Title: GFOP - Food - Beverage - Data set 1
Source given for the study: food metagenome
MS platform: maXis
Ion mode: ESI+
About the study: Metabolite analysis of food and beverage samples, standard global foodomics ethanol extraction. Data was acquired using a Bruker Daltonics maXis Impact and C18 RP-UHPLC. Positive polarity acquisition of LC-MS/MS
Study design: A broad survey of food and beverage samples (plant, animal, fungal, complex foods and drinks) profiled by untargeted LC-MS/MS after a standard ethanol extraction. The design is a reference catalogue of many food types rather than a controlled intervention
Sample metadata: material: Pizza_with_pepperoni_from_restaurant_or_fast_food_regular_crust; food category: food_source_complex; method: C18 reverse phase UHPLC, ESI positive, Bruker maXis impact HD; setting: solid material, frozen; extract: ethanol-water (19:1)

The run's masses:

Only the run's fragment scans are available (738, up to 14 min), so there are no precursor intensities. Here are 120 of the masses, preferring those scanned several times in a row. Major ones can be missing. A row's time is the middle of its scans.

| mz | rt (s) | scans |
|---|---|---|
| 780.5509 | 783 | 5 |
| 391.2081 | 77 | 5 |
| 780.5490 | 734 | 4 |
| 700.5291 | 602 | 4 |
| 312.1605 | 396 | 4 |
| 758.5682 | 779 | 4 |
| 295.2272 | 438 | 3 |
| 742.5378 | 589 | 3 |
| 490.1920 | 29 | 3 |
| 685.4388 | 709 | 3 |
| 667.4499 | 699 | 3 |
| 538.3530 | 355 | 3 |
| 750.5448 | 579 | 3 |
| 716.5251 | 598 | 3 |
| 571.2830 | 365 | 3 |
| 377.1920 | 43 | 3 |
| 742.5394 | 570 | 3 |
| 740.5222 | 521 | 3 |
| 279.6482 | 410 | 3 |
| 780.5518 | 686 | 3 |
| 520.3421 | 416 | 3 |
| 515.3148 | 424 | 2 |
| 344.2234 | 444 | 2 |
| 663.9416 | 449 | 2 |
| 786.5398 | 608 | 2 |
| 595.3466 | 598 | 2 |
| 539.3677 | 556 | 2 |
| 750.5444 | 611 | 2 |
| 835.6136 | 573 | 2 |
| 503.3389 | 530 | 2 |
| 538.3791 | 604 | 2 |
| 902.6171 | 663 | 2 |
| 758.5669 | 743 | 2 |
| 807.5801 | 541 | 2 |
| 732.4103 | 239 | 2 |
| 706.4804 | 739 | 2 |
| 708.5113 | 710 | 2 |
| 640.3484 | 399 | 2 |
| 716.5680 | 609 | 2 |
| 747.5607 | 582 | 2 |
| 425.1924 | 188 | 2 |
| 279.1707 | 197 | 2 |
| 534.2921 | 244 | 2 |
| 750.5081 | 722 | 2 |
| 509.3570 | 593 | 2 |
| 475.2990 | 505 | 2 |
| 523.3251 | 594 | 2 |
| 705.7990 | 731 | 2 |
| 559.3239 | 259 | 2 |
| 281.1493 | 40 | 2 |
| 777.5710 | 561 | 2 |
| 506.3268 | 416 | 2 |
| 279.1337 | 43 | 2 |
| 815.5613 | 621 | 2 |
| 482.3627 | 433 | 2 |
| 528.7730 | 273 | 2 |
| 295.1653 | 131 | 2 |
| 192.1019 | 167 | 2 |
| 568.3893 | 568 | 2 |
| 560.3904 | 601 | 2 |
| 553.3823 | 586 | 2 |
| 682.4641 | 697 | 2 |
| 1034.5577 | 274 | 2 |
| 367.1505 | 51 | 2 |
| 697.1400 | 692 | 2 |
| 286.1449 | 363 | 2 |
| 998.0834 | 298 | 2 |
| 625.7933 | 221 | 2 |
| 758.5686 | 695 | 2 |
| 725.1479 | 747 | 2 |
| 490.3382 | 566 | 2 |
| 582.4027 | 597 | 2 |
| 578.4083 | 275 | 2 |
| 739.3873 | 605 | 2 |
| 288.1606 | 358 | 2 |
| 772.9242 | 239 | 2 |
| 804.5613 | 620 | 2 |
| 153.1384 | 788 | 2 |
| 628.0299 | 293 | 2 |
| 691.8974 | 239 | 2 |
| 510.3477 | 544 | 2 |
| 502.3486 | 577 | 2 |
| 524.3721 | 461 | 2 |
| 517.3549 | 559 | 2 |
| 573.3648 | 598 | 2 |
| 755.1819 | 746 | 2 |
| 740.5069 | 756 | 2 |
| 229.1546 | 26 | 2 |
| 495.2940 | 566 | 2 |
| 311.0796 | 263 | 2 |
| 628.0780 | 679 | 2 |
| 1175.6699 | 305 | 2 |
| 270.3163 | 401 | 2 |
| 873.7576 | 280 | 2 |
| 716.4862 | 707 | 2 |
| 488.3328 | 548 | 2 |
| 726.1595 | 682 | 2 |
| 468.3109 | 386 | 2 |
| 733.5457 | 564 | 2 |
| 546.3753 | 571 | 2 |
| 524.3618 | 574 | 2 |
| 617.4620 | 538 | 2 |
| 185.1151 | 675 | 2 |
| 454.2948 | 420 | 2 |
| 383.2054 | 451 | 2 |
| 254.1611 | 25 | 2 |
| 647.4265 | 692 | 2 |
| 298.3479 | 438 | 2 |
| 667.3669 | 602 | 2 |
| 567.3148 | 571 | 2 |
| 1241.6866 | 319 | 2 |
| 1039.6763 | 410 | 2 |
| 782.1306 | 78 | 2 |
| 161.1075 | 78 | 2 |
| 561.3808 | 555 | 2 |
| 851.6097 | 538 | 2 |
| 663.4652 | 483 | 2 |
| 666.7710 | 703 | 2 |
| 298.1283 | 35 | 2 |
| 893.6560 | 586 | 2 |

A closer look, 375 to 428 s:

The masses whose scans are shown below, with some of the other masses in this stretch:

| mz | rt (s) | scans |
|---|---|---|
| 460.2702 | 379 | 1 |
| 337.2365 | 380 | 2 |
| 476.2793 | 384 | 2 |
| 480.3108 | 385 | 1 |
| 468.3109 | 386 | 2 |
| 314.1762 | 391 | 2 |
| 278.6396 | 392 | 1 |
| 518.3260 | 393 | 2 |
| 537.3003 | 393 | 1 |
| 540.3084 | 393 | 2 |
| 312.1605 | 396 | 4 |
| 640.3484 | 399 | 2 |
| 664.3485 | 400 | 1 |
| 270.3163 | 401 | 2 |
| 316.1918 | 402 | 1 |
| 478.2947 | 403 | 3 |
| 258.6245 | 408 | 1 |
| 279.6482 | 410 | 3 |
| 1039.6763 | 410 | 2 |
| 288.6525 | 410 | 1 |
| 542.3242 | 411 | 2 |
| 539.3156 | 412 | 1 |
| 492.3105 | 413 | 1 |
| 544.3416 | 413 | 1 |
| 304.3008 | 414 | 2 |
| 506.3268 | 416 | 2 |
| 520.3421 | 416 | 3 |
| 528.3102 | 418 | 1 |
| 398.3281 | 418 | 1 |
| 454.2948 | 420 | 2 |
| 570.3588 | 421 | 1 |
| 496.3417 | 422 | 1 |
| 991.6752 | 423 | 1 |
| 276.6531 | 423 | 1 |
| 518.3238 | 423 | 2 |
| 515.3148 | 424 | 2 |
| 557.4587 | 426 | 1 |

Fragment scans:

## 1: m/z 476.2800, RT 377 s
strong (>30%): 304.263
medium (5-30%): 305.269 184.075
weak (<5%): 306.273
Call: Best ion formula, uncertain: C23H43NO7P+.
Peak formulas, by exact mass: 304.263 C20H34NO+
Chance of each structure for C23H42NO7P [M+H]+: GP-NAE 18:3, CCC=CCC=CCC=CCCCCCCCC(=O)NCCOP(=O)(O)OCC(O)CO (0.26); not listed (0.74)

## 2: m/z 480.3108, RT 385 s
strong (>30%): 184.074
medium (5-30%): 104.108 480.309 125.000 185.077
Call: LPC 15:1, C23H46NO7P, [M+H]+; lysophosphatidylcholine by its class-specific fragments. The chain is known only by its carbons and double bonds.
Peak formulas, by exact mass: 104.108 C5H14NO+; 125.000 C2H6O4P+; 184.074 C5H15NO4P+; 480.309 C23H47NO7P+ precursor

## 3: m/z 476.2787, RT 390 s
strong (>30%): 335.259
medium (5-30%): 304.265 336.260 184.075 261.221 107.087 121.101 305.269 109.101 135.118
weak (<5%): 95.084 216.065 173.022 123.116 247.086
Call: Ion formula C23H43NO7P+; adduct and structure open. Class: Glycerophospholipids.
Peak formulas, by exact mass: 107.087 C8H11+; 109.101 C8H13+; 121.101 C9H13+; 123.116 C9H15+; 135.118 C10H15+; 173.022 C3H10O6P+; 261.221 C18H29O+; 304.265 C20H34NO+; 335.259 C21H35O3+

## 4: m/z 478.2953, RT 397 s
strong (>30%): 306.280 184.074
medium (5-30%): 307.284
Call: Tentatively GP-NAE 18:2, CCCCCC=CCC=CCCCCCCCC(=O)NCCOP(=O)(O)OCC(O)CO or a related isomer (C23H44NO7P, [M+H]+). Class: Glycerophospholipids.
Peak formulas, by exact mass: 184.074 C5H15NO4P+; 306.280 C20H36NO+

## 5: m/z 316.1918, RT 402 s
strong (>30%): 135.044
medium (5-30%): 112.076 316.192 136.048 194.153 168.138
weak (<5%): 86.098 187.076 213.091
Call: Tentative: piperettine (C19H25NO3, [M+H]+), C1CCN(C(=O)CCCCC=Cc2ccc3c(c2)OCO3)CC1, or a close isomer. Belongs to Organoheterocyclic compounds > Benzodioxoles.
Peak formulas, by exact mass: 112.076 C6H10NO+; 135.044 C8H7O2+; 187.076 C12H11O2+; 194.153 C12H20NO+; 316.192 C19H26NO3+ precursor

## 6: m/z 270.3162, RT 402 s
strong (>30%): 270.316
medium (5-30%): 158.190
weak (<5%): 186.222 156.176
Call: Ion formula C18H40N+; adduct and structure open. Class: Organonitrogen compounds.
Peak formulas, by exact mass: 156.176 C10H22N+; 158.190 C10H24N+; 186.222 C12H28N+; 270.316 C18H40N+ precursor

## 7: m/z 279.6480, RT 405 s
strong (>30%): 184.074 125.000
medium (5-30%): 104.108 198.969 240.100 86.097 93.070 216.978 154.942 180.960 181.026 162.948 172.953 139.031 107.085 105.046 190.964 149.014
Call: Not annotated.

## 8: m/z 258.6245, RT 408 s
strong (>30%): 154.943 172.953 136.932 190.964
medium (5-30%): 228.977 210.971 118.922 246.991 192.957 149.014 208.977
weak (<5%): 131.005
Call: Reads as inorganic or metal-containing ion.

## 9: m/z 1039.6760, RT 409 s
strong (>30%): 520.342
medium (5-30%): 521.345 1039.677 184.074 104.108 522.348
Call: Best ion formula, uncertain: C52H101N2O14P2+. A better scan would help confirm this. Some main peaks are unassigned, so the spectrum may be mixed.

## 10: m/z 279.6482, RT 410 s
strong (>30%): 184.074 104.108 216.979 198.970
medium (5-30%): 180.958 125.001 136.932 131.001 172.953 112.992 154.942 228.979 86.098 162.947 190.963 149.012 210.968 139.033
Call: Not annotated.

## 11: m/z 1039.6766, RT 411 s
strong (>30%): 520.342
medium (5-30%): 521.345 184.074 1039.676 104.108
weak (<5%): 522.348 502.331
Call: Best ion formula, uncertain: C52H101N2O14P2+. A better scan would help confirm this. Some main peaks are unassigned, so the spectrum may be mixed.

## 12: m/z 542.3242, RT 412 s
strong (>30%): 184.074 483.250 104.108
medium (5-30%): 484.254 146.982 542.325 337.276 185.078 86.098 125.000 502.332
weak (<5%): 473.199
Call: Ion formula C26H50NNaO7P+; adduct and structure open. Class: Glycerophospholipids.
Peak formulas, by exact mass: 86.098 C5H12N+; 104.108 C5H14NO+; 146.982 C2H5NaO4P+; 483.250 C23H41NaO7P+

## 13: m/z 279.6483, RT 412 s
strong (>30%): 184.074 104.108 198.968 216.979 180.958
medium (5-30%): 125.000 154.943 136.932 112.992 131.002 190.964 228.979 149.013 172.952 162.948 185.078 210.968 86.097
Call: Unknown.

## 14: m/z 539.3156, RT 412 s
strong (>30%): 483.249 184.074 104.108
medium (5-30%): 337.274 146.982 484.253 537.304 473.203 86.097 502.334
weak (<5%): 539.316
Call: By mass alone: 104.108 C5H14NO+, 86.097 C5H12N+. Possible markers: 104.108 (choline).

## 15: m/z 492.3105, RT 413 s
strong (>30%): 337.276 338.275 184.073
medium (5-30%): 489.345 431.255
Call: Likely formula C24H46NO7P ([M+H]+, ion C24H47NO7P+). Class: Glycerophospholipids. A better scan would help confirm this.
Peak formulas, by exact mass: 184.073 C5H15NO4P+; 337.276 C21H37O3+; 431.255 C22H40O6P+
Chance of each structure for C24H46NO7P [M+H]+: CCCCCC=CCC=CCCCCCCCC(=O)OCC(O)COP(=O)(O)OCCNC (in silico) (0.18); not listed (0.82)

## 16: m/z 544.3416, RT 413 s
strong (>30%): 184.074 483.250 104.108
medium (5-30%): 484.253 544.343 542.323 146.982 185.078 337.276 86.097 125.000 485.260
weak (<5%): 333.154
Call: Likely the lipid LPC 20:4 (C28H50NO7P, [M+H]+).
Peak formulas, by exact mass: 86.097 C5H12N+; 104.108 C5H14NO+; 125.000 C2H6O4P+; 184.074 C5H15NO4P+; 337.276 C21H37O3+; 544.343 C28H51NO7P+ precursor

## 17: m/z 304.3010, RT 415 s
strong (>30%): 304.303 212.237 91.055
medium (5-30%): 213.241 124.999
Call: Benzododecinium, CCCCCCCCCCCC[N+](C)(C)Cc1ccccc1 or a close isomer (C21H38N, [M]+). Class: Benzene and substituted derivatives.
Peak formulas, by exact mass: 91.055 C7H7+; 212.237 C14H30N+; 304.303 C21H38N+ precursor

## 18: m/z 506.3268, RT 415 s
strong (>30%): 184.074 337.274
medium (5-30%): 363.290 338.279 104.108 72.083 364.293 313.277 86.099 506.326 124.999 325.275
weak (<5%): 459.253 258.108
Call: Likely formula C25H48NO7P ([M+H]+, ion C25H49NO7P+). Class: Glycerophospholipids.
Peak formulas, by exact mass: 104.108 C5H14NO+; 124.999 C2H6O4P+; 184.074 C5H15NO4P+; 313.277 C19H37O3+; 325.275 C20H37O3+; 337.274 C21H37O3+; 363.290 C23H39O3+; 506.326 C25H49NO7P+ precursor
Chance of each structure for C25H48NO7P [M+H]+: CCCCCC=CCC=CCCCCCCCC(=O)OCC(O)COP(=O)(O)OCCN(C)C (in silico) (0.19); CCCCCC=CCC=CCCCCCCCC(=O)OC(CO)COP(=O)(O)OCCN(C)C (0.07); not listed (0.74)

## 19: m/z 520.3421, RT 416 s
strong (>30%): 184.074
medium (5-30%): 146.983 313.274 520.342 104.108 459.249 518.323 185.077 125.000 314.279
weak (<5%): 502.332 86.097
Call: Tentatively the lipid LPC 18:2 (C26H50NO7P, [M+H]+).
Peak formulas, by exact mass: 86.097 C5H12N+; 104.108 C5H14NO+; 125.000 C2H6O4P+; 184.074 C5H15NO4P+; 313.274 C19H37O3+; 502.332 C26H49NO6P+; 520.342 C26H51NO7P+ precursor

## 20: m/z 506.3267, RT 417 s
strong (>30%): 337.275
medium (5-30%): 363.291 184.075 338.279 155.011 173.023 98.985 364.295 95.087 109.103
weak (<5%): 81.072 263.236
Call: Lipid LPE 20:2 (C25H48NO7P, [M+H]+); chains and positions are not fixed.
Peak formulas, by exact mass: 95.087 C7H11+; 98.985 H4O4P+; 109.103 C8H13+; 155.011 C3H8O5P+; 263.236 C18H31O+; 337.275 C21H37O3+; 363.291 C23H39O3+

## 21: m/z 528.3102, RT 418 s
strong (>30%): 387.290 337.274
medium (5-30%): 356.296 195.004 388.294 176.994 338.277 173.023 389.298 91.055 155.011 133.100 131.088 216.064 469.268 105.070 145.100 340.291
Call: Appears at about the same time as scan 20, and together they fit one molecule, C25H48NO7P, as [M+H]+ there and [M+Na]+ here. Likely the lipid LPE 20:2 (C25H48NO7P, [M+Na]+). This ion alone may not settle the call.
Peak formulas, by exact mass: 91.055 C7H7+; 105.070 C8H9+; 387.290 C23H40NaO3+; 469.268 C23H43NaO6P+

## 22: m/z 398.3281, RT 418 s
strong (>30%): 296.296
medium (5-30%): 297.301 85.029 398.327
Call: Tentatively the lipid CAR 16:1 (C23H44NO4, [M]+).
Peak formulas, by exact mass: 85.029 C4H5O2+; 296.296 C19H38NO+; 398.327 C23H44NO4+ precursor

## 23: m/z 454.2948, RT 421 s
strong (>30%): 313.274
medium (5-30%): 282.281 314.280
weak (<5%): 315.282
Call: LPE 16:0, C21H44NO7P, [M+H]+; lysophosphatidylethanolamine by its class-specific fragments. The spectrum gives chain length, not branching or attachment site.
Peak formulas, by exact mass: 282.281 C18H36NO+; 313.274 C19H37O3+

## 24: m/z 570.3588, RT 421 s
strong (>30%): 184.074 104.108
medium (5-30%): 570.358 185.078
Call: Likely the lipid LPC 22:5 (C30H52NO7P, [M+H]+).
Peak formulas, by exact mass: 104.108 C5H14NO+; 184.074 C5H15NO4P+; 570.358 C30H53NO7P+ precursor

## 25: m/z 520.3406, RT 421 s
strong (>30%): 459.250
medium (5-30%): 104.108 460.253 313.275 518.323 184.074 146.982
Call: Ion formula C26H51NO7P+; adduct and structure open. Some main peaks are unassigned, so the spectrum may be mixed.

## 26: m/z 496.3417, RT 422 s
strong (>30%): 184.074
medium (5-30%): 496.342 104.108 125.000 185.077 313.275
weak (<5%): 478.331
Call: Level 3: LPC 16:0 | C24H50NO7P | [M+H]+.
Peak formulas, by exact mass: 104.108 C5H14NO+; 125.000 C2H6O4P+; 184.074 C5H15NO4P+; 313.275 C19H37O3+; 478.331 C24H49NO6P+; 496.342 C24H51NO7P+ precursor

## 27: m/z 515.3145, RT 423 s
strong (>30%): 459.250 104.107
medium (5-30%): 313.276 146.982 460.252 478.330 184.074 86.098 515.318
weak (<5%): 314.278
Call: Losses from the precursor: C4H8 to 459.250. By mass alone: 104.107 C5H14NO+, 86.098 C5H12N+. Possible markers: 104.107 (choline).

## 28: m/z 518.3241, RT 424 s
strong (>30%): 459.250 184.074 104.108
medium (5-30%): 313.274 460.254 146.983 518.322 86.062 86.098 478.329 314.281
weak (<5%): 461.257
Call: Appears at about the same time as scan 26, and the two masses fit one molecule, C24H50NO7P, as [M+H]+ there and [M+Na]+ here. C24H50NO7P, [M+Na]+: LPC 16:0 or an isomer (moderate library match). (lysophosphatidylcholine).
Peak formulas, by exact mass: 86.098 C5H12N+; 104.108 C5H14NO+; 146.983 C2H5NaO4P+; 313.274 C19H37O3+; 459.250 C21H41NaO7P+; 518.322 C24H50NNaO7P+ precursor

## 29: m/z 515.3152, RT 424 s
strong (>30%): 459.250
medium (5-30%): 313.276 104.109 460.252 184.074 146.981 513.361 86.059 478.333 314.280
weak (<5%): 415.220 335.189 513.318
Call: Losses from the precursor: C4H8 to 459.250. By mass alone: 104.109 C5H14NO+, 86.059 C4H8NO+. Possible markers: 104.109 (choline). Candidate ion formulas, none certain: C26H47N2O6S+ 0.10.

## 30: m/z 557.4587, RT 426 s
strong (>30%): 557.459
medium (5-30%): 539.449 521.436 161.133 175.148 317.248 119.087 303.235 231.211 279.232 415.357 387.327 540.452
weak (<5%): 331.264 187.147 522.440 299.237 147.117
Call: Best ion formula, uncertain: C36H61O4+.
Peak formulas, by exact mass: 119.087 C9H11+; 147.117 C11H15+; 161.133 C12H17+; 175.148 C13H19+; 231.211 C17H27+; 279.232 C18H31O2+; 299.237 C21H31O+; 303.235 C20H31O2+; 317.248 C21H33O2+; 331.264 C22H35O2+; 387.327 C26H43O2+; 415.357 C28H47O2+; 521.436 C36H57O2+; 539.449 C36H59O3+; 557.459 C36H61O4+ precursor

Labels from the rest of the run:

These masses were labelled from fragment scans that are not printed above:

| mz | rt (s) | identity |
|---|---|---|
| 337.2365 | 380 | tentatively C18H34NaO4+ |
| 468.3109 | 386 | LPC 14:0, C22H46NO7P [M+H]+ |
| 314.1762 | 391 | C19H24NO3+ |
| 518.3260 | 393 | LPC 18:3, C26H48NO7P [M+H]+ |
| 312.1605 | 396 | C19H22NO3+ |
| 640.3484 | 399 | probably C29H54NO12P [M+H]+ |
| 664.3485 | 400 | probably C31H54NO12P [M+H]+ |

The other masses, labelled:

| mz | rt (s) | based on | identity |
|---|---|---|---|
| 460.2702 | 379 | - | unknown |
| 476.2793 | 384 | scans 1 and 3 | tentatively C23H43NO7P+ |
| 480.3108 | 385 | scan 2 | LPC 15:1, C23H46NO7P [M+H]+ |
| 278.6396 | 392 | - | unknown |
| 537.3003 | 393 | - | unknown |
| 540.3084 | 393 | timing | probably [M+Na]+ of the molecule that gives 518.3260 (LPC 18:3) |
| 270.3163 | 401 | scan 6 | C18H40N+ |
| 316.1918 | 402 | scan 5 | tentatively piperettine or an isomer, C19H25NO3 [M+H]+ |
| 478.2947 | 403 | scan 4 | tentatively GP-NAE 18:2 or an isomer, C23H44NO7P [M+H]+ |
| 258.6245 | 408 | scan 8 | probably an inorganic or metal-containing ion |
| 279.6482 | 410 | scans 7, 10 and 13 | unknown |
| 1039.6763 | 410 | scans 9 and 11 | tentatively C52H101N2O14P2+ (the spectrum may be mixed) |
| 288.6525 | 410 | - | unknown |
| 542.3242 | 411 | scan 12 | C26H50NNaO7P+ |
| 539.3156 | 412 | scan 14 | unknown |
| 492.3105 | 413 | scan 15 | probably C24H46NO7P [M+H]+ |
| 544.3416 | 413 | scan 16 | likely LPC 20:4, C28H50NO7P [M+H]+ |
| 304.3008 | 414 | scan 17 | Benzododecinium or an isomer, C21H38N [M]+, usually a lab contaminant |
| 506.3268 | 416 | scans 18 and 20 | LPE 20:2, C25H48NO7P [M+H]+ |
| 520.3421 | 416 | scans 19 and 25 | tentatively LPC 18:2, C26H50NO7P [M+H]+ |
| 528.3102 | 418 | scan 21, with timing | probably [M+Na]+ of the molecule that gives 506.3268 (LPE 20:2) |
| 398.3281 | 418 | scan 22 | tentatively CAR 16:1, C23H44NO4 [M]+ |
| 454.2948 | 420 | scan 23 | LPE 16:0, C21H44NO7P [M+H]+ |
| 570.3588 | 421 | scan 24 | likely LPC 22:5, C30H52NO7P [M+H]+ |
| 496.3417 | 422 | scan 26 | LPC 16:0, C24H50NO7P [M+H]+ |
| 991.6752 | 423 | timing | probably [2M+H]+ of the molecule that gives 496.3417 (LPC 16:0) |
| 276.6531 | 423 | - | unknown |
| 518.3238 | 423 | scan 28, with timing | probably [M+Na]+ of the molecule that gives 496.3417 (LPC 16:0) |
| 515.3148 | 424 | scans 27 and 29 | unknown |
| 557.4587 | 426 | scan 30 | tentatively C36H61O4+ |

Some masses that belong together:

- At 393 s, 2 masses probably come from one molecule, LPC 18:3 (C26H48NO7P): 518.3260 [M+H]+ and 540.3084 [M+Na]+.
- At 416 s, 2 masses probably come from one molecule, LPE 20:2 (C25H48NO7P): 506.3268 [M+H]+ and 528.3102 [M+Na]+.
- At 422 s, 3 masses probably come from one molecule, LPC 16:0 (C24H50NO7P): 496.3417 [M+H]+, 518.3238 [M+Na]+ and 991.6752 [2M+H]+.